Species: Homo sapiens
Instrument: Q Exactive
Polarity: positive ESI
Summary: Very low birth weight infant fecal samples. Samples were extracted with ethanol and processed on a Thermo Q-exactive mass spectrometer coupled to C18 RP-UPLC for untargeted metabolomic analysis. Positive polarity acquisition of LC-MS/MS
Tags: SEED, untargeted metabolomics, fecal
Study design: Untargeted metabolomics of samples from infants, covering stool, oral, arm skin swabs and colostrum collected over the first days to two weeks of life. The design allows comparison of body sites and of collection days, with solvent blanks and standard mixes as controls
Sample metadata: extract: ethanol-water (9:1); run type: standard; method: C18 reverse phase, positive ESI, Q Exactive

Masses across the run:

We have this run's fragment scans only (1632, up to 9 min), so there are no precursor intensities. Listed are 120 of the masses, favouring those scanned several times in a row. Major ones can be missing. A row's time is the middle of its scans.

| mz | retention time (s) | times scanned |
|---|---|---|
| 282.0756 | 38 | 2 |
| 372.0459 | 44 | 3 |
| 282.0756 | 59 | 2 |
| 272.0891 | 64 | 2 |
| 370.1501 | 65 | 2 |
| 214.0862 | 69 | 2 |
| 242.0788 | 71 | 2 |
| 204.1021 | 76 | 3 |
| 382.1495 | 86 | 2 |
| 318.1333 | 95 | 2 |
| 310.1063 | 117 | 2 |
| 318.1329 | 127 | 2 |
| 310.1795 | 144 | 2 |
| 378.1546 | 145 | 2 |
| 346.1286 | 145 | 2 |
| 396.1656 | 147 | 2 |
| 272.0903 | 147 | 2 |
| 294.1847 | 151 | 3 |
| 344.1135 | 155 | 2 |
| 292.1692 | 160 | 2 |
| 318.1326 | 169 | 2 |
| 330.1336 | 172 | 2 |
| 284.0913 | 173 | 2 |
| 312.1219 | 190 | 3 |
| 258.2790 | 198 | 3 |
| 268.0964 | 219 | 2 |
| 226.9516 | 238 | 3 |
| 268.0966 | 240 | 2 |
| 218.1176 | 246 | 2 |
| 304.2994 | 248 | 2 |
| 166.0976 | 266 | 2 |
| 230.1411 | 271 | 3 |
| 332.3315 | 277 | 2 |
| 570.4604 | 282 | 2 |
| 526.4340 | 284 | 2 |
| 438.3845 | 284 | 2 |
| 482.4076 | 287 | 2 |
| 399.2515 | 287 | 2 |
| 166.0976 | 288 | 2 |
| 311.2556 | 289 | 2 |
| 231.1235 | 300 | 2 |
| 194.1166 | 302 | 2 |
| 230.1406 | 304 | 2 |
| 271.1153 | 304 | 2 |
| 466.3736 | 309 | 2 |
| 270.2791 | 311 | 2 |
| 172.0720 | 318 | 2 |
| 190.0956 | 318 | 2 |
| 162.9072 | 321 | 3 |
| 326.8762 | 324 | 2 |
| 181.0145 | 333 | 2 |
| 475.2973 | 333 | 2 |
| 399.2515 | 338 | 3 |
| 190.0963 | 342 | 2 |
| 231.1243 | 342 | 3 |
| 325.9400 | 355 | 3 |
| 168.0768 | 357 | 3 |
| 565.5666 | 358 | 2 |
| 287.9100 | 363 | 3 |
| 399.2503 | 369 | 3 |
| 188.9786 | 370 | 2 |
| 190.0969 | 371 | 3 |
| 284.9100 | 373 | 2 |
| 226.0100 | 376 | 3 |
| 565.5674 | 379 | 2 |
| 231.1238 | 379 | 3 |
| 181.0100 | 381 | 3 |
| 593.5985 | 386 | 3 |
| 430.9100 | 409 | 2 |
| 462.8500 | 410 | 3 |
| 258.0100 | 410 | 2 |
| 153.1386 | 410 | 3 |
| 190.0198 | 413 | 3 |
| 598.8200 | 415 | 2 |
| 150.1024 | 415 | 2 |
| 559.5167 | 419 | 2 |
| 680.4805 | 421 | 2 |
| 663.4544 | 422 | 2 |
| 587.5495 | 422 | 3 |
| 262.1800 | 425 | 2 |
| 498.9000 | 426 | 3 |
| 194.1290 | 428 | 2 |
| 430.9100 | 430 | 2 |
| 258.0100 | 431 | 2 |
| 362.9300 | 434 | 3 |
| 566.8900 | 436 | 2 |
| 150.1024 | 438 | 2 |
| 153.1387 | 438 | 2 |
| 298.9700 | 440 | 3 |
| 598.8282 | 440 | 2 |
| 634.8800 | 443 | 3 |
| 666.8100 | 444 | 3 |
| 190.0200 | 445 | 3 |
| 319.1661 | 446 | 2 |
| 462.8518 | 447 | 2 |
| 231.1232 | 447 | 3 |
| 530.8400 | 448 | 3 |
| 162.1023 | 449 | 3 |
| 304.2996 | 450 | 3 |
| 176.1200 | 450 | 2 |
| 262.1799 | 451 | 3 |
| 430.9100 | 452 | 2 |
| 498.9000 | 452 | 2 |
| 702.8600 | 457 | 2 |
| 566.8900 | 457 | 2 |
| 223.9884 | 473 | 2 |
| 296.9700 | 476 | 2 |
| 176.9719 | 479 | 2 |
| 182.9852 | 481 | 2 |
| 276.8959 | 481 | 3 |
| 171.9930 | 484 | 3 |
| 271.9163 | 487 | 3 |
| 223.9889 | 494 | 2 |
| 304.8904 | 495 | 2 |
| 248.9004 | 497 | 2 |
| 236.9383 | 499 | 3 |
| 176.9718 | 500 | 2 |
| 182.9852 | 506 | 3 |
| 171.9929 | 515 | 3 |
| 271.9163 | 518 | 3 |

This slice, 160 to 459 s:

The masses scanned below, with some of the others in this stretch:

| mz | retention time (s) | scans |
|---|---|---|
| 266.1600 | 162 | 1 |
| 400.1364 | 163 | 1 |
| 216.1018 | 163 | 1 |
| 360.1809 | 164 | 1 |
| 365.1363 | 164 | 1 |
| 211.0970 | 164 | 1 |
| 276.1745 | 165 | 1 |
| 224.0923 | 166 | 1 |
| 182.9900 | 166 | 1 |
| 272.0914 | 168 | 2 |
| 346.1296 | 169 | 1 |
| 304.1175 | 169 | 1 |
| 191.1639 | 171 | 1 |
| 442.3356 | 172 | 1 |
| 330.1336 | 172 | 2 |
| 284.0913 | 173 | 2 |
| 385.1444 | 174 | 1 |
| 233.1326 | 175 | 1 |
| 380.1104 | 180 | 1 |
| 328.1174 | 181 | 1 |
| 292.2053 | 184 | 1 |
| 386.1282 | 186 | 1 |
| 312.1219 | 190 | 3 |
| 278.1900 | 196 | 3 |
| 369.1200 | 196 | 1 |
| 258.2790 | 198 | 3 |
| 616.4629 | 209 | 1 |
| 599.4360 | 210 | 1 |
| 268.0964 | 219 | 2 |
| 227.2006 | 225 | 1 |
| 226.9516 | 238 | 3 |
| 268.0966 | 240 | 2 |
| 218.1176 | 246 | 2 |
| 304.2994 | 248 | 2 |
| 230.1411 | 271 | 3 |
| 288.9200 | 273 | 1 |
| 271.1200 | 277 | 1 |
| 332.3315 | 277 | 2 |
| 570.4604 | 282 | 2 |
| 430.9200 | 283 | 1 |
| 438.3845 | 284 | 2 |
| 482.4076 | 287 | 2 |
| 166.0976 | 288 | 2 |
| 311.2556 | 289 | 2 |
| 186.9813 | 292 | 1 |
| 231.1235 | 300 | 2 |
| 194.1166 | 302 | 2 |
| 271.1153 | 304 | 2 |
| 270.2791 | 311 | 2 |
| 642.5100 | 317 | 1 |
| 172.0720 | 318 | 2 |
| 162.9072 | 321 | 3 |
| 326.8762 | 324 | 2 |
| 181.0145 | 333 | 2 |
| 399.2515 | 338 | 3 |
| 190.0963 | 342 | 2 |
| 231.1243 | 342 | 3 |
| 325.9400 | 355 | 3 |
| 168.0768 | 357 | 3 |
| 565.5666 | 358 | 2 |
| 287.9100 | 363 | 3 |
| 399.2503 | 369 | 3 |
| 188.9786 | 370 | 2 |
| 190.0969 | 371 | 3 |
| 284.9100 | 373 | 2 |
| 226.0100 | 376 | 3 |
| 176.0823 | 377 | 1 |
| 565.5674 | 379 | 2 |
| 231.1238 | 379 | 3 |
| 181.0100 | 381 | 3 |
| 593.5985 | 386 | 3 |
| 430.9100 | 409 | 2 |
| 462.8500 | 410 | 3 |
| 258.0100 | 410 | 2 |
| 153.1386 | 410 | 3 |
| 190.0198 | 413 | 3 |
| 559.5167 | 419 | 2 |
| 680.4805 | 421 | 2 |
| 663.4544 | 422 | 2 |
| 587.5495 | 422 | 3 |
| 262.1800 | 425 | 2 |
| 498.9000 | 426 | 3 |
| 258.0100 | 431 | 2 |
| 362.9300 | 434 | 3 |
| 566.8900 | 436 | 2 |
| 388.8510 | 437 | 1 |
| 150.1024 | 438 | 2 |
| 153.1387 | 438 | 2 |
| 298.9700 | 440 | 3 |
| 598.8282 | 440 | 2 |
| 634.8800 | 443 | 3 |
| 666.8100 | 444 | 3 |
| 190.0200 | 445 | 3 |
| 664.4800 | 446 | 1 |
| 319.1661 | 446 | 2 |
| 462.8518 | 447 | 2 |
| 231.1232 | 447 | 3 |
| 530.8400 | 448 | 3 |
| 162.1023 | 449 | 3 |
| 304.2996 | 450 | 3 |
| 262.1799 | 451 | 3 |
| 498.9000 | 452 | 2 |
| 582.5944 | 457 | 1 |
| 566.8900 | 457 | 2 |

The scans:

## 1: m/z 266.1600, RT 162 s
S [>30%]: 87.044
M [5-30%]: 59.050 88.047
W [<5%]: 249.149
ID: C11H24NO6+; most likely C11H20O6 as [M+NH4]+. No structure assigned. Confidence 0.93.
Peak formulas, by exact mass:
  59.050 C3H7O+
  87.044 C4H7O2+

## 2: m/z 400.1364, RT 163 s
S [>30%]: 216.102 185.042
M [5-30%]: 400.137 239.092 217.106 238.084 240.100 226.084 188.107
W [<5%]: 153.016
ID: C19H23NNaO7+; most likely C19H23NO7 as [M+Na]+. No structure assigned. Confidence 0.85.
Peak formulas, by exact mass:
  185.042 C6H10NaO5+
  188.107 C12H14NO+
  216.102 C13H14NO2+
  226.084 C12H13NNaO2+
  238.084 C13H13NNaO2+
  239.092 C12H15O5+
  240.100 C13H15NNaO2+
  400.137 C19H23NNaO7+ (precursor)

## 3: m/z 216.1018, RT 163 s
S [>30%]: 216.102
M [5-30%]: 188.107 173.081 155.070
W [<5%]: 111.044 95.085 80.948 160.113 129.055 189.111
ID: Best ion formula, uncertain: C13H14NO2+. Confidence 0.53.
Peak formulas, by exact mass:
  95.085 C7H11+
  111.044 C6H7O2+
  160.113 C11H14N+ (C2O2 lost)
  188.107 C12H14NO+ (CO lost)
  216.102 C13H14NO2+ (precursor)

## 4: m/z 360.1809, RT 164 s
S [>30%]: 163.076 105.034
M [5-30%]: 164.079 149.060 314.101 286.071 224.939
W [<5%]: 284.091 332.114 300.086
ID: C20H26NO5+; most likely C20H22O5 as [M+NH4]+. No structure assigned. This scan alone may not settle the call. Confidence 0.88.
Chance of each structure for C20H22O5 [M+NH4]+:
  0.27 Di(propylene glycol) dibenzoate, CC(COCC(C)OC(=O)c1ccccc1)OC(=O)c1ccccc1
  0.11 2-(2-benzoyloxypropoxy)propyl benzoate, CC(COC(=O)c1ccccc1)OCC(C)OC(=O)c1ccccc1
  0.07 3-(3-benzoyloxypropoxy)propyl benzoate, O=C(OCCCOCCCOC(=O)c1ccccc1)c1ccccc1
  0.06 2-(1-benzoyloxypropan-2-yloxy)propyl benzoate, CC(COC(=O)c1ccccc1)OC(C)COC(=O)c1ccccc1
  0.49 other
Peak formulas, by exact mass:
  105.034 C7H5O+
  149.060 C9H9O2+
  163.076 C10H11O2+

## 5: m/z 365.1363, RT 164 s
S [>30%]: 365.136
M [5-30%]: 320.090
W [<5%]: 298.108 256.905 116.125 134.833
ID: Best ion formula, uncertain: C20H22NaO5+. This scan alone may not settle the call.

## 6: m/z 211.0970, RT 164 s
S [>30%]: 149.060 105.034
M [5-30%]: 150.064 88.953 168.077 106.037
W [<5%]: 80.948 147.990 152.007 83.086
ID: [M+H]+ of C11H14O4; a weak lead is 2-(2-Hydroxyethoxy)ethyl benzoate, O=C(OCCOCCO)c1ccccc1 or something close to it. Confidence 0.52.
Chance of each structure for C11H14O4 [M+H]+:
  0.43 2-(2-Hydroxyethoxy)ethyl benzoate, O=C(OCCOCCO)c1ccccc1
  0.57 other
Peak formulas, by exact mass:
  105.034 C7H5O+
  149.060 C9H9O2+ (C2H6O2 lost)

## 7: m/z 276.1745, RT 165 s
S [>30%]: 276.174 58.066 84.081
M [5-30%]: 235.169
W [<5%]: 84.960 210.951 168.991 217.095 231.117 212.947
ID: Best ion formula, uncertain: C20H22N+. This scan alone may not settle the call. Confidence 0.76.
Chance of each structure for C20H21N [M+H]+:
  0.20 cyclobenzaprine, CN(C)CCC=C1c2ccccc2C=Cc2ccccc21
  0.80 other
Peak formulas, by exact mass:
  58.066 C3H8N+
  84.081 C5H10N+
  231.117 C18H15+ (C2H7N lost)
  276.174 C20H22N+ (precursor)

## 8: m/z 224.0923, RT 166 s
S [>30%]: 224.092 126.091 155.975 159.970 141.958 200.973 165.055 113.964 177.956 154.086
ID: Best ion formula, uncertain: C11H14NO4+. This spectrum alone may not be enough to confirm it.

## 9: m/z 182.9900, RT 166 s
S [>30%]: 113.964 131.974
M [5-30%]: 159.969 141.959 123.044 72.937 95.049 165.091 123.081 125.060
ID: Reads as inorganic or metal-containing ion. This scan alone may not settle the call. Confidence 0.78.

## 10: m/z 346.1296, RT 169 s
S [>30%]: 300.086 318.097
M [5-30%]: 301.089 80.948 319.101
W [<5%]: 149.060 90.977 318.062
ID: C18H20NO6+; most likely C18H19NO6 as [M+H]+. No structure assigned. Confidence 0.95.
Peak formulas, by exact mass:
  149.060 C9H9O2+
  300.086 C16H14NO5+ (C2H6O lost)
  318.097 C16H16NO6+ (C2H4 lost)

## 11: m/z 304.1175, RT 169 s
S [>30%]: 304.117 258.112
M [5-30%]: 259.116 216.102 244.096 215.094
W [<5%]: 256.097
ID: C16H18NO5+; most likely C16H17NO5 as [M+H]+. No structure assigned. Confidence 0.91.
Peak formulas, by exact mass:
  216.102 C13H14NO2+ (C3H4O3 lost)
  244.096 C14H14NO3+ (C2H4O2 lost)
  256.097 C15H14NO3+ (CH4O2 lost)
  258.112 C15H16NO3+ (CH2O2 lost)
  304.117 C16H18NO5+ (precursor)

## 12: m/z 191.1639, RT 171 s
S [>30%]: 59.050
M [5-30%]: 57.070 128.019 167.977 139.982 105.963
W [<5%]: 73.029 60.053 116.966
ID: C10H23O3+; most likely C10H22O3 as [M+H]+. No structure assigned. Confidence 0.99. Class: Organooxygen compounds.
Chance of each structure for C10H22O3 [M+H]+:
  0.21 1-(1-butoxypropan-2-yloxy)propan-2-ol, CCCCOCC(C)OCC(C)O
  0.05 3-(3-butoxypropoxy)propan-1-ol, CCCCOCCCOCCCO (in silico)
  0.04 2-(2-butoxypropoxy)propan-1-ol, CCCCOC(C)COC(C)CO
  0.70 other
Peak formulas, by exact mass:
  57.070 C4H9+
  59.050 C3H7O+

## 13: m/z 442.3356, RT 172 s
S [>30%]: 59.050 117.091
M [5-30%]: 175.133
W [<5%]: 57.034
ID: Likely PPG (7), CC(O)COC(C)COC(C)COC(C)COC(C)COC(C)COC(C)CO (C21H44O8, [M+NH4]+). Confidence 0.85.
Chance of each structure for C21H44O8 [M+NH4]+:
  0.85 PPG (7), CC(O)COC(C)COC(C)COC(C)COC(C)COC(C)COC(C)CO
  0.03 CC(O)COCC(C)OCC(C)OCC(C)OCC(C)OCC(C)OCC(C)O
  0.12 other
Peak formulas, by exact mass:
  59.050 C3H7O+
  117.091 C6H13O2+
  175.133 C9H19O3+

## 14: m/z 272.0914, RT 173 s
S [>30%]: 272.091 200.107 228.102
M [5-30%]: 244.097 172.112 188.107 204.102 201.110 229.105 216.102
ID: The ion is C15H14NO4+. Confidence 0.99.
Peak formulas, by exact mass:
  172.112 C12H14N+ (C3O4 lost)
  188.107 C12H14NO+ (C3O3 lost)
  200.107 C13H14NO+ (C2O3 lost)
  216.102 C13H14NO2+ (C2O2 lost)
  228.102 C14H14NO2+ (CO2 lost)
  244.097 C14H14NO3+ (CO lost)
  272.091 C15H14NO4+ (precursor)

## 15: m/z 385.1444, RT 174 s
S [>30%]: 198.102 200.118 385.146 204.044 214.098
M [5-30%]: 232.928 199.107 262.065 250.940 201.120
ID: C18H21N6O2S+; most likely C18H20N6O2S as [M+H]+. No structure assigned. Confidence 0.98. Class: Benzene and substituted derivatives.
Chance of each structure for C18H20N6O2S [M+H]+:
  0.23 Cc1cc(C)nc(Nc2ccc(S(=O)(=O)Nc3nc(C)cc(C)n3)cc2)n1 (in silico)
  0.77 other
Peak formulas, by exact mass:
  200.118 C12H14N3+
  214.098 C12H12N3O+
  262.065 C12H12N3O2S+
  385.146 C18H21N6O2S+ (precursor)

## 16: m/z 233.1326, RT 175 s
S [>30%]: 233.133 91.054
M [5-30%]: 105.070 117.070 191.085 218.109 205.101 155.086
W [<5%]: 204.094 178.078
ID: The ion is C18H17+. Confidence 1.00.
Peak formulas, by exact mass:
  91.054 C7H7+
  105.070 C8H9+
  117.070 C9H9+
  155.086 C12H11+ (C6H6 lost)
  191.085 C15H11+ (C3H6 lost)
  205.101 C16H13+ (C2H4 lost)
  233.133 C18H17+ (precursor)

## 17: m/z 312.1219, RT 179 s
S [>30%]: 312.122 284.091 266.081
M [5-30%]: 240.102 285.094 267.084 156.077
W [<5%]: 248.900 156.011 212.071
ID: C18H18NO4+; most likely C18H17NO4 as [M+H]+. No structure assigned. Confidence 0.90.
Peak formulas, by exact mass:
  212.071 C13H10NO2+
  240.102 C15H14NO2+ (C3H4O2 lost)
  266.081 C16H12NO3+ (C2H6O lost)
  284.091 C16H14NO4+ (C2H4 lost)
  312.122 C18H18NO4+ (precursor)

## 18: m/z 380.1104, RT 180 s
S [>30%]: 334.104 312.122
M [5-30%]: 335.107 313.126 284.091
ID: The ion is C19H19NNaO6+. Another ion of the same compound would help confirm this. Confidence 0.92.
Peak formulas, by exact mass:
  334.104 C18H17NNaO4+ (CH2O2 lost)

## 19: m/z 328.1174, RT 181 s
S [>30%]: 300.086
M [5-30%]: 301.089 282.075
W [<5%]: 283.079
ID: C18H18NO5+; most likely C18H17NO5 as [M+H]+. No structure assigned. Confidence 0.94.
Peak formulas, by exact mass:
  282.075 C16H12NO4+ (C2H6O lost)
  300.086 C16H14NO5+ (C2H4 lost)

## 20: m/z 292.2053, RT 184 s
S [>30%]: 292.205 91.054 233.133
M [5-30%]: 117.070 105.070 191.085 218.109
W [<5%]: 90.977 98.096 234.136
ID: C21H26N+; most likely C21H25N as [M+H]+. No structure assigned. Confidence 0.98.
Chance of each structure:
  0.44 CCN(C)CCC=C1c2ccccc2CCc2ccccc21 as [M+H]+
  0.17 CC(C)NCCC=C1c2ccccc2CCc2ccccc21 as [M+H]+
  0.06 C[N+](C)(C)CCC=C1c2ccccc2CCc2ccccc21 as [M]+
  0.33 other
Peak formulas, by exact mass:
  91.054 C7H7+
  98.096 C6H12N+
  105.070 C8H9+
  117.070 C9H9+
  191.085 C15H11+
  233.133 C18H17+ (C3H9N lost)
  292.205 C21H26N+ (precursor)

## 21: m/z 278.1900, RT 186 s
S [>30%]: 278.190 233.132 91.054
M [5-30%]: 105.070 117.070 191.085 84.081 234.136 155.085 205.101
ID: [M+H]+ of Amitriptyline (C20H23N); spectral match. CN(C)CCC=C1c2ccccc2CCc2ccccc21.
Peak formulas, by exact mass:
  84.081 C5H10N+
  91.054 C7H7+ benzyl/tropylium
  105.070 C8H9+
  117.070 C9H9+
  155.085 C12H11+
  191.085 C15H11+ (C5H13N lost)
  205.101 C16H13+ (C4H11N lost)
  233.132 C18H17+ (C2H7N lost)
  278.190 C20H24N+ (precursor)

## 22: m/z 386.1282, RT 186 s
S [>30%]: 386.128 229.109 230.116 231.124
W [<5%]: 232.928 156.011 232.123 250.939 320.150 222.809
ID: C18H20N5O3S+; most likely C18H19N5O3S as [M+H]+. No structure assigned. Confidence 0.99.
Chance of each structure for C18H19N5O3S [M+H]+:
  0.11 Nc1ccc(S(=O)(=O)Nc2nc3ccccc3nc2N2CCOCC2)cc1
  0.89 other
Peak formulas, by exact mass:
  156.011 C6H6NO2S+
  229.109 C12H13N4O+
  231.124 C12H15N4O+
  386.128 C18H20N5O3S+ (precursor)

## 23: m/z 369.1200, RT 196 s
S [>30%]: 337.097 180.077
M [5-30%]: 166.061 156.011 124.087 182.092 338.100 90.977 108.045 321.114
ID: C15H21N4O5S+; most likely C15H20N4O5S as [M+H]+. No structure assigned. Confidence 0.98.
Peak formulas, by exact mass:
  108.045 C6H6NO+
  124.087 C6H10N3+
  156.011 C6H6NO2S+
  166.061 C7H8N3O2+
  180.077 C8H10N3O2+
  182.092 C8H12N3O2+
  337.097 C14H17N4O4S+ (CH4O lost)

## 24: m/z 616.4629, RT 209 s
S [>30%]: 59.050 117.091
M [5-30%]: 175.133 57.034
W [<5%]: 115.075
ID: Likely PPG (10), CC(O)COC(C)COC(C)COC(C)COC(C)COC(C)COC(C)COC(C)COC(C)COC(C)CO (C30H62O11, [M+NH4]+). Confidence 0.81.
Chance of each structure for C30H62O11 [M+NH4]+:
  0.81 PPG (10), CC(O)COC(C)COC(C)COC(C)COC(C)COC(C)COC(C)COC(C)COC(C)COC(C)CO
  0.06 CC(O)COC(C)COC(C)COC(C)COC(C)COCC(C)OCC(C)OCC(C)OCC(C)OCC(C)O
  0.13 other
Peak formulas, by exact mass:
  57.034 C3H5O+
  59.050 C3H7O+
  115.075 C6H11O2+
  117.091 C6H13O2+
  175.133 C9H19O3+

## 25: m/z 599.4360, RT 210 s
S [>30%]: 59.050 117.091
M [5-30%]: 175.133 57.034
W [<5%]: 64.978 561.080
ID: Appears at about the same time as scan 24, and the two masses fit one molecule, C30H62O11, as [M+NH4]+ there and [M+H]+ here. Without that clue: [M+H]+ of C30H62O11; a weak lead is CC(O)COC(C)COC(C)COC(C)COC(C)COCC(C)OCC(C)OCC(C)OCC(C)OCC(C)O or something close to it. Confidence 0.52. Class: Organooxygen compounds. This scan alone may not settle the call.
Peak formulas, by exact mass:
  57.034 C3H5O+
  59.050 C3H7O+
  117.091 C6H13O2+
  175.133 C9H19O3+

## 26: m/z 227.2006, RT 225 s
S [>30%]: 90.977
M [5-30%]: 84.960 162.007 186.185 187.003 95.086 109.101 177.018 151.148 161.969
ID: C14H27O2+; most likely C14H26O2 as [M+H]+. No structure assigned. Much of the strong signal is not assigned to this ion.

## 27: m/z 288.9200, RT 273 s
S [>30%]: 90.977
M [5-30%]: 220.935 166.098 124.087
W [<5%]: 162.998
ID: Reads as inorganic or metal-containing ion. Confidence 0.80.

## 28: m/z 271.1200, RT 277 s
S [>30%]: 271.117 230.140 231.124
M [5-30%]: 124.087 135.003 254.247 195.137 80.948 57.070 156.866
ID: Low-mass fragments fit 57.070 C4H9+. No confident formula. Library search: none.

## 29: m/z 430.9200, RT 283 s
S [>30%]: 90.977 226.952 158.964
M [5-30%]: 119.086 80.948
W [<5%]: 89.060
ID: Reads as inorganic or metal-containing ion. Confidence 0.80.

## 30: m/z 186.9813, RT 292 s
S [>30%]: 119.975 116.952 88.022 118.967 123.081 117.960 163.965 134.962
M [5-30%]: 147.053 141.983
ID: Reads as inorganic or metal-containing ion. Confidence 0.80.

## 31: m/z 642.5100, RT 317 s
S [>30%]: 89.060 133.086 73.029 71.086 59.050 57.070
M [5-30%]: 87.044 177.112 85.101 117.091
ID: [M+NH4]+ of C33H68O10; a weak lead is CCCCCCCCCCCCCCCOCCOCCOCCOCCOCCOCCOCCOCCOCCO or something close to it. Confidence 0.55.
Peak formulas, by exact mass:
  57.070 C4H9+
  59.050 C3H7O+
  71.086 C5H11+
  73.029 C3H5O2+
  85.101 C6H13+
  87.044 C4H7O2+
  89.060 C4H9O2+
  117.091 C6H13O2+
  133.086 C6H13O3+
  177.112 C8H17O4+

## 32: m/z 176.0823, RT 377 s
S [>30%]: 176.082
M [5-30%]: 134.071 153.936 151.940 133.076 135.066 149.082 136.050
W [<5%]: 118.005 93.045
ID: Best ion formula, uncertain: C9H10N3O+.

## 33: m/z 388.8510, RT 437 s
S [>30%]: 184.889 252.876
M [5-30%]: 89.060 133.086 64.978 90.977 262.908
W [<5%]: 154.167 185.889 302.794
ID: Reads as inorganic or metal-containing ion. Confidence 0.80.

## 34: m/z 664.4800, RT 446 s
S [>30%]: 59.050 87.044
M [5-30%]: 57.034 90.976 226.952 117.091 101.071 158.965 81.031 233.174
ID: Low-mass fragments fit 101.071 C4H9N2O+, 87.044 C4H7O2+, 59.050 C3H7O+, 57.034 C3H5O+. No confident formula. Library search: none.

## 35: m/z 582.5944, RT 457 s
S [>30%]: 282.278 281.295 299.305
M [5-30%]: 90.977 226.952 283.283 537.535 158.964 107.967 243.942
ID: [M+NH4]+ of C36H72N2O2; a weak lead is N-[2-(hexadecanoylamino)ethyl]octadecanamide, CCCCCCCCCCCCCCCCCC(=O)NCCNC(=O)CCCCCCCCCCCCCCC or something close to it. Confidence 0.51.
Chance of each structure for C36H72N2O2 [M+NH4]+:
  0.42 N-[2-(hexadecanoylamino)ethyl]octadecanamide, CCCCCCCCCCCCCCCCCC(=O)NCCNC(=O)CCCCCCCCCCCCCCC
  0.58 other
Peak formulas, by exact mass:
  281.295 C18H37N2+
  282.278 C18H36NO+
  299.305 C18H39N2O+
  537.535 C34H69N2O2+ (C2H7N lost)

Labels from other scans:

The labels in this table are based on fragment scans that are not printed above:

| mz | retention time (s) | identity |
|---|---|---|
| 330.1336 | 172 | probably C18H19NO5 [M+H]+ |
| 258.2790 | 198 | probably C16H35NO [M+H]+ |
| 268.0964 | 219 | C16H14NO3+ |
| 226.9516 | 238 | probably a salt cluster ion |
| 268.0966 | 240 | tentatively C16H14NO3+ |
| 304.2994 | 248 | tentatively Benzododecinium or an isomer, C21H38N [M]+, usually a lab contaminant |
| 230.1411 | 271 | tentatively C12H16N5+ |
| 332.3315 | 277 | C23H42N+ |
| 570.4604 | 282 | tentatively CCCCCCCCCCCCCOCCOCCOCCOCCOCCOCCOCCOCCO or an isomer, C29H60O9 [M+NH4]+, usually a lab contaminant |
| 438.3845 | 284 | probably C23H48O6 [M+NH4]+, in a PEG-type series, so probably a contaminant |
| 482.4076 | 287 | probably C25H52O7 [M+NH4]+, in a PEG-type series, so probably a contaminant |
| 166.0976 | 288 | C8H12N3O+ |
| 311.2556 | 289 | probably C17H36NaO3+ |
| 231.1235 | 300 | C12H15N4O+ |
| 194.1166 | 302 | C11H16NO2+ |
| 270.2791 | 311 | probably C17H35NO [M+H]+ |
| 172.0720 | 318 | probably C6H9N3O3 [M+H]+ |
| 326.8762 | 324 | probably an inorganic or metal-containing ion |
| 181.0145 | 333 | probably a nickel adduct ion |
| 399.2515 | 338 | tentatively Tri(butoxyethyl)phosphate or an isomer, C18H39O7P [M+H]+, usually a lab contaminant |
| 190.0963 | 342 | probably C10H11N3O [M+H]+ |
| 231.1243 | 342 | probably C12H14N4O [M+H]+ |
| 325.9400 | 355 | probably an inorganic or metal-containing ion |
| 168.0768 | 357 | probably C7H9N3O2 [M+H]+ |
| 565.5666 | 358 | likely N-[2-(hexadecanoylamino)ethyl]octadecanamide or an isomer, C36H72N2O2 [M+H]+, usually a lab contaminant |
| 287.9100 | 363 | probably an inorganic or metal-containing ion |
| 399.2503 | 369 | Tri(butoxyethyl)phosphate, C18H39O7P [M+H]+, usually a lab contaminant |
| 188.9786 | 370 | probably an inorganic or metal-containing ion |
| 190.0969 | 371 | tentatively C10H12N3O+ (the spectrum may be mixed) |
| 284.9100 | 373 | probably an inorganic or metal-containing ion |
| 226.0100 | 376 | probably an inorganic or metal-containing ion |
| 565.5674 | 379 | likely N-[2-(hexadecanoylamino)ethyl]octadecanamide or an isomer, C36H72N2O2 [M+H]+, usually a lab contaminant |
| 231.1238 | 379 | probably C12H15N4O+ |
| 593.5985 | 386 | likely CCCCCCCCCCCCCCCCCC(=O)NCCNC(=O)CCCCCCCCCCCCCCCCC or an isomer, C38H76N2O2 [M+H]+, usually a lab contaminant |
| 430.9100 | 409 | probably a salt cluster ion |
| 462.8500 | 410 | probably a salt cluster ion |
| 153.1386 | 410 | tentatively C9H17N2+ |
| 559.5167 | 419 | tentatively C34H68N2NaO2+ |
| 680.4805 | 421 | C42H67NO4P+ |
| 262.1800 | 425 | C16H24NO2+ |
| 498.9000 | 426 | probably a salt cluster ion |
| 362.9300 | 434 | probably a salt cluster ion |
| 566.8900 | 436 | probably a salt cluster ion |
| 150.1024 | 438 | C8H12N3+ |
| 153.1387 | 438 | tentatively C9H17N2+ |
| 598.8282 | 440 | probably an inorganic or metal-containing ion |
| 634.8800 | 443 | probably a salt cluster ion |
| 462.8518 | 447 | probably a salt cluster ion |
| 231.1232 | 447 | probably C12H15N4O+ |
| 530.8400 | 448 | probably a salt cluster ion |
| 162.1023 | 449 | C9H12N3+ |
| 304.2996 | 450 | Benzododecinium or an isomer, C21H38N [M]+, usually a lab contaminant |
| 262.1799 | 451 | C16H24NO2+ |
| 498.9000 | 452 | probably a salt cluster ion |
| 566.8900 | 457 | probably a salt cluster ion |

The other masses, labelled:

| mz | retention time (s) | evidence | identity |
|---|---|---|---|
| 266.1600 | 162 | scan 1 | probably C11H20O6 [M+NH4]+ |
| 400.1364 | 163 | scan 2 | probably C19H23NO7 [M+Na]+ |
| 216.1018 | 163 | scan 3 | tentatively C13H14NO2+ |
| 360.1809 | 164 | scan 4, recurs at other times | probably C20H22O5 [M+NH4]+ (perhaps background, or a peak's tail) |
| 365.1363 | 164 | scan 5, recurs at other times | tentatively C20H22NaO5+ (perhaps background, or a peak's tail) |
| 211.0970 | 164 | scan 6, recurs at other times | tentatively 2-(2-Hydroxyethoxy)ethyl benzoate or an isomer, C11H14O4 [M+H]+, usually a lab contaminant (perhaps background, or a peak's tail) |
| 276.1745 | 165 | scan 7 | tentatively C20H22N+ |
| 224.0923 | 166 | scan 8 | tentatively C11H14NO4+ |
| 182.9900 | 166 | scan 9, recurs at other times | probably an inorganic or metal-containing ion (perhaps background, or a peak's tail) |
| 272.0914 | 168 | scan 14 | C15H14NO4+ |
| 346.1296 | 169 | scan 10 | probably C18H19NO6 [M+H]+ |
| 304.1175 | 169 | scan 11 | probably C16H17NO5 [M+H]+ |
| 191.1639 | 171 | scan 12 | probably C10H22O3 [M+H]+ |
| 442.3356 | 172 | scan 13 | likely PPG (7), C21H44O8 [M+NH4]+, usually a lab contaminant |
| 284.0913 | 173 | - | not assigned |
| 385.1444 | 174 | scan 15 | probably C18H20N6O2S [M+H]+ |
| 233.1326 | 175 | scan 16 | C18H17+ |
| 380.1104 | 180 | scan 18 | probably C19H19NNaO6+ |
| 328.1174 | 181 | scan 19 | probably C18H17NO5 [M+H]+ |
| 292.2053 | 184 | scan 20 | probably C21H25N [M+H]+ |
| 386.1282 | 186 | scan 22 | probably C18H19N5O3S [M+H]+ |
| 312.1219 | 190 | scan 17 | probably C18H17NO4 [M+H]+ |
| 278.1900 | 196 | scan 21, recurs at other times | putatively Amitriptyline, C20H23N [M+H]+ (perhaps background, or a peak's tail) |
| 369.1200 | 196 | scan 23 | probably C15H20N4O5S [M+H]+ |
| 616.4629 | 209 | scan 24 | likely PPG (10), C30H62O11 [M+NH4]+, usually a lab contaminant |
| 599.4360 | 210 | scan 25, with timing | tentatively CC(O)COC(C)COC(C)COC(C)COC(C)COCC(C)OCC(C)OCC(C)OCC(C)OCC(C)O or an isomer, C30H62O11 [M+H]+, usually a lab contaminant, though it may just be [M+H]+ of the molecule that gives 616.4629 (likely PPG (10)), usually a lab contaminant |
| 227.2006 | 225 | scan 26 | probably C14H26O2 [M+H]+ (the spectrum may be mixed) |
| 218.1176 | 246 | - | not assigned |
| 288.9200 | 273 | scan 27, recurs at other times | probably an inorganic or metal-containing ion (perhaps background, or a peak's tail) |
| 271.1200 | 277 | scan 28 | not assigned |
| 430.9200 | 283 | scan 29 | probably an inorganic or metal-containing ion |
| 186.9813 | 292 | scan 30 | probably an inorganic or metal-containing ion |
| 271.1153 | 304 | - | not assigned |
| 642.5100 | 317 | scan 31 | tentatively CCCCCCCCCCCCCCCOCCOCCOCCOCCOCCOCCOCCOCCOCCO or an isomer, C33H68O10 [M+NH4]+, usually a lab contaminant |
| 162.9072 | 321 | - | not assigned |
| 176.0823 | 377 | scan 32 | tentatively C9H10N3O+ |
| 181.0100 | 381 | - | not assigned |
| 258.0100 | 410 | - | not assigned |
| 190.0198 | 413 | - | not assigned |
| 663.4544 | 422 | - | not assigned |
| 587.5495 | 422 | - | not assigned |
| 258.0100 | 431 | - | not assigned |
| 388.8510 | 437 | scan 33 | probably an inorganic or metal-containing ion |
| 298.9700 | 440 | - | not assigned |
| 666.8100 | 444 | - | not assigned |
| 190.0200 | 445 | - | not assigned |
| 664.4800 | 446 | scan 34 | not assigned |
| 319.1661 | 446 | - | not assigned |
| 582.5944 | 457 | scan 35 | tentatively N-[2-(hexadecanoylamino)ethyl]octadecanamide or an isomer, C36H72N2O2 [M+NH4]+, usually a lab contaminant |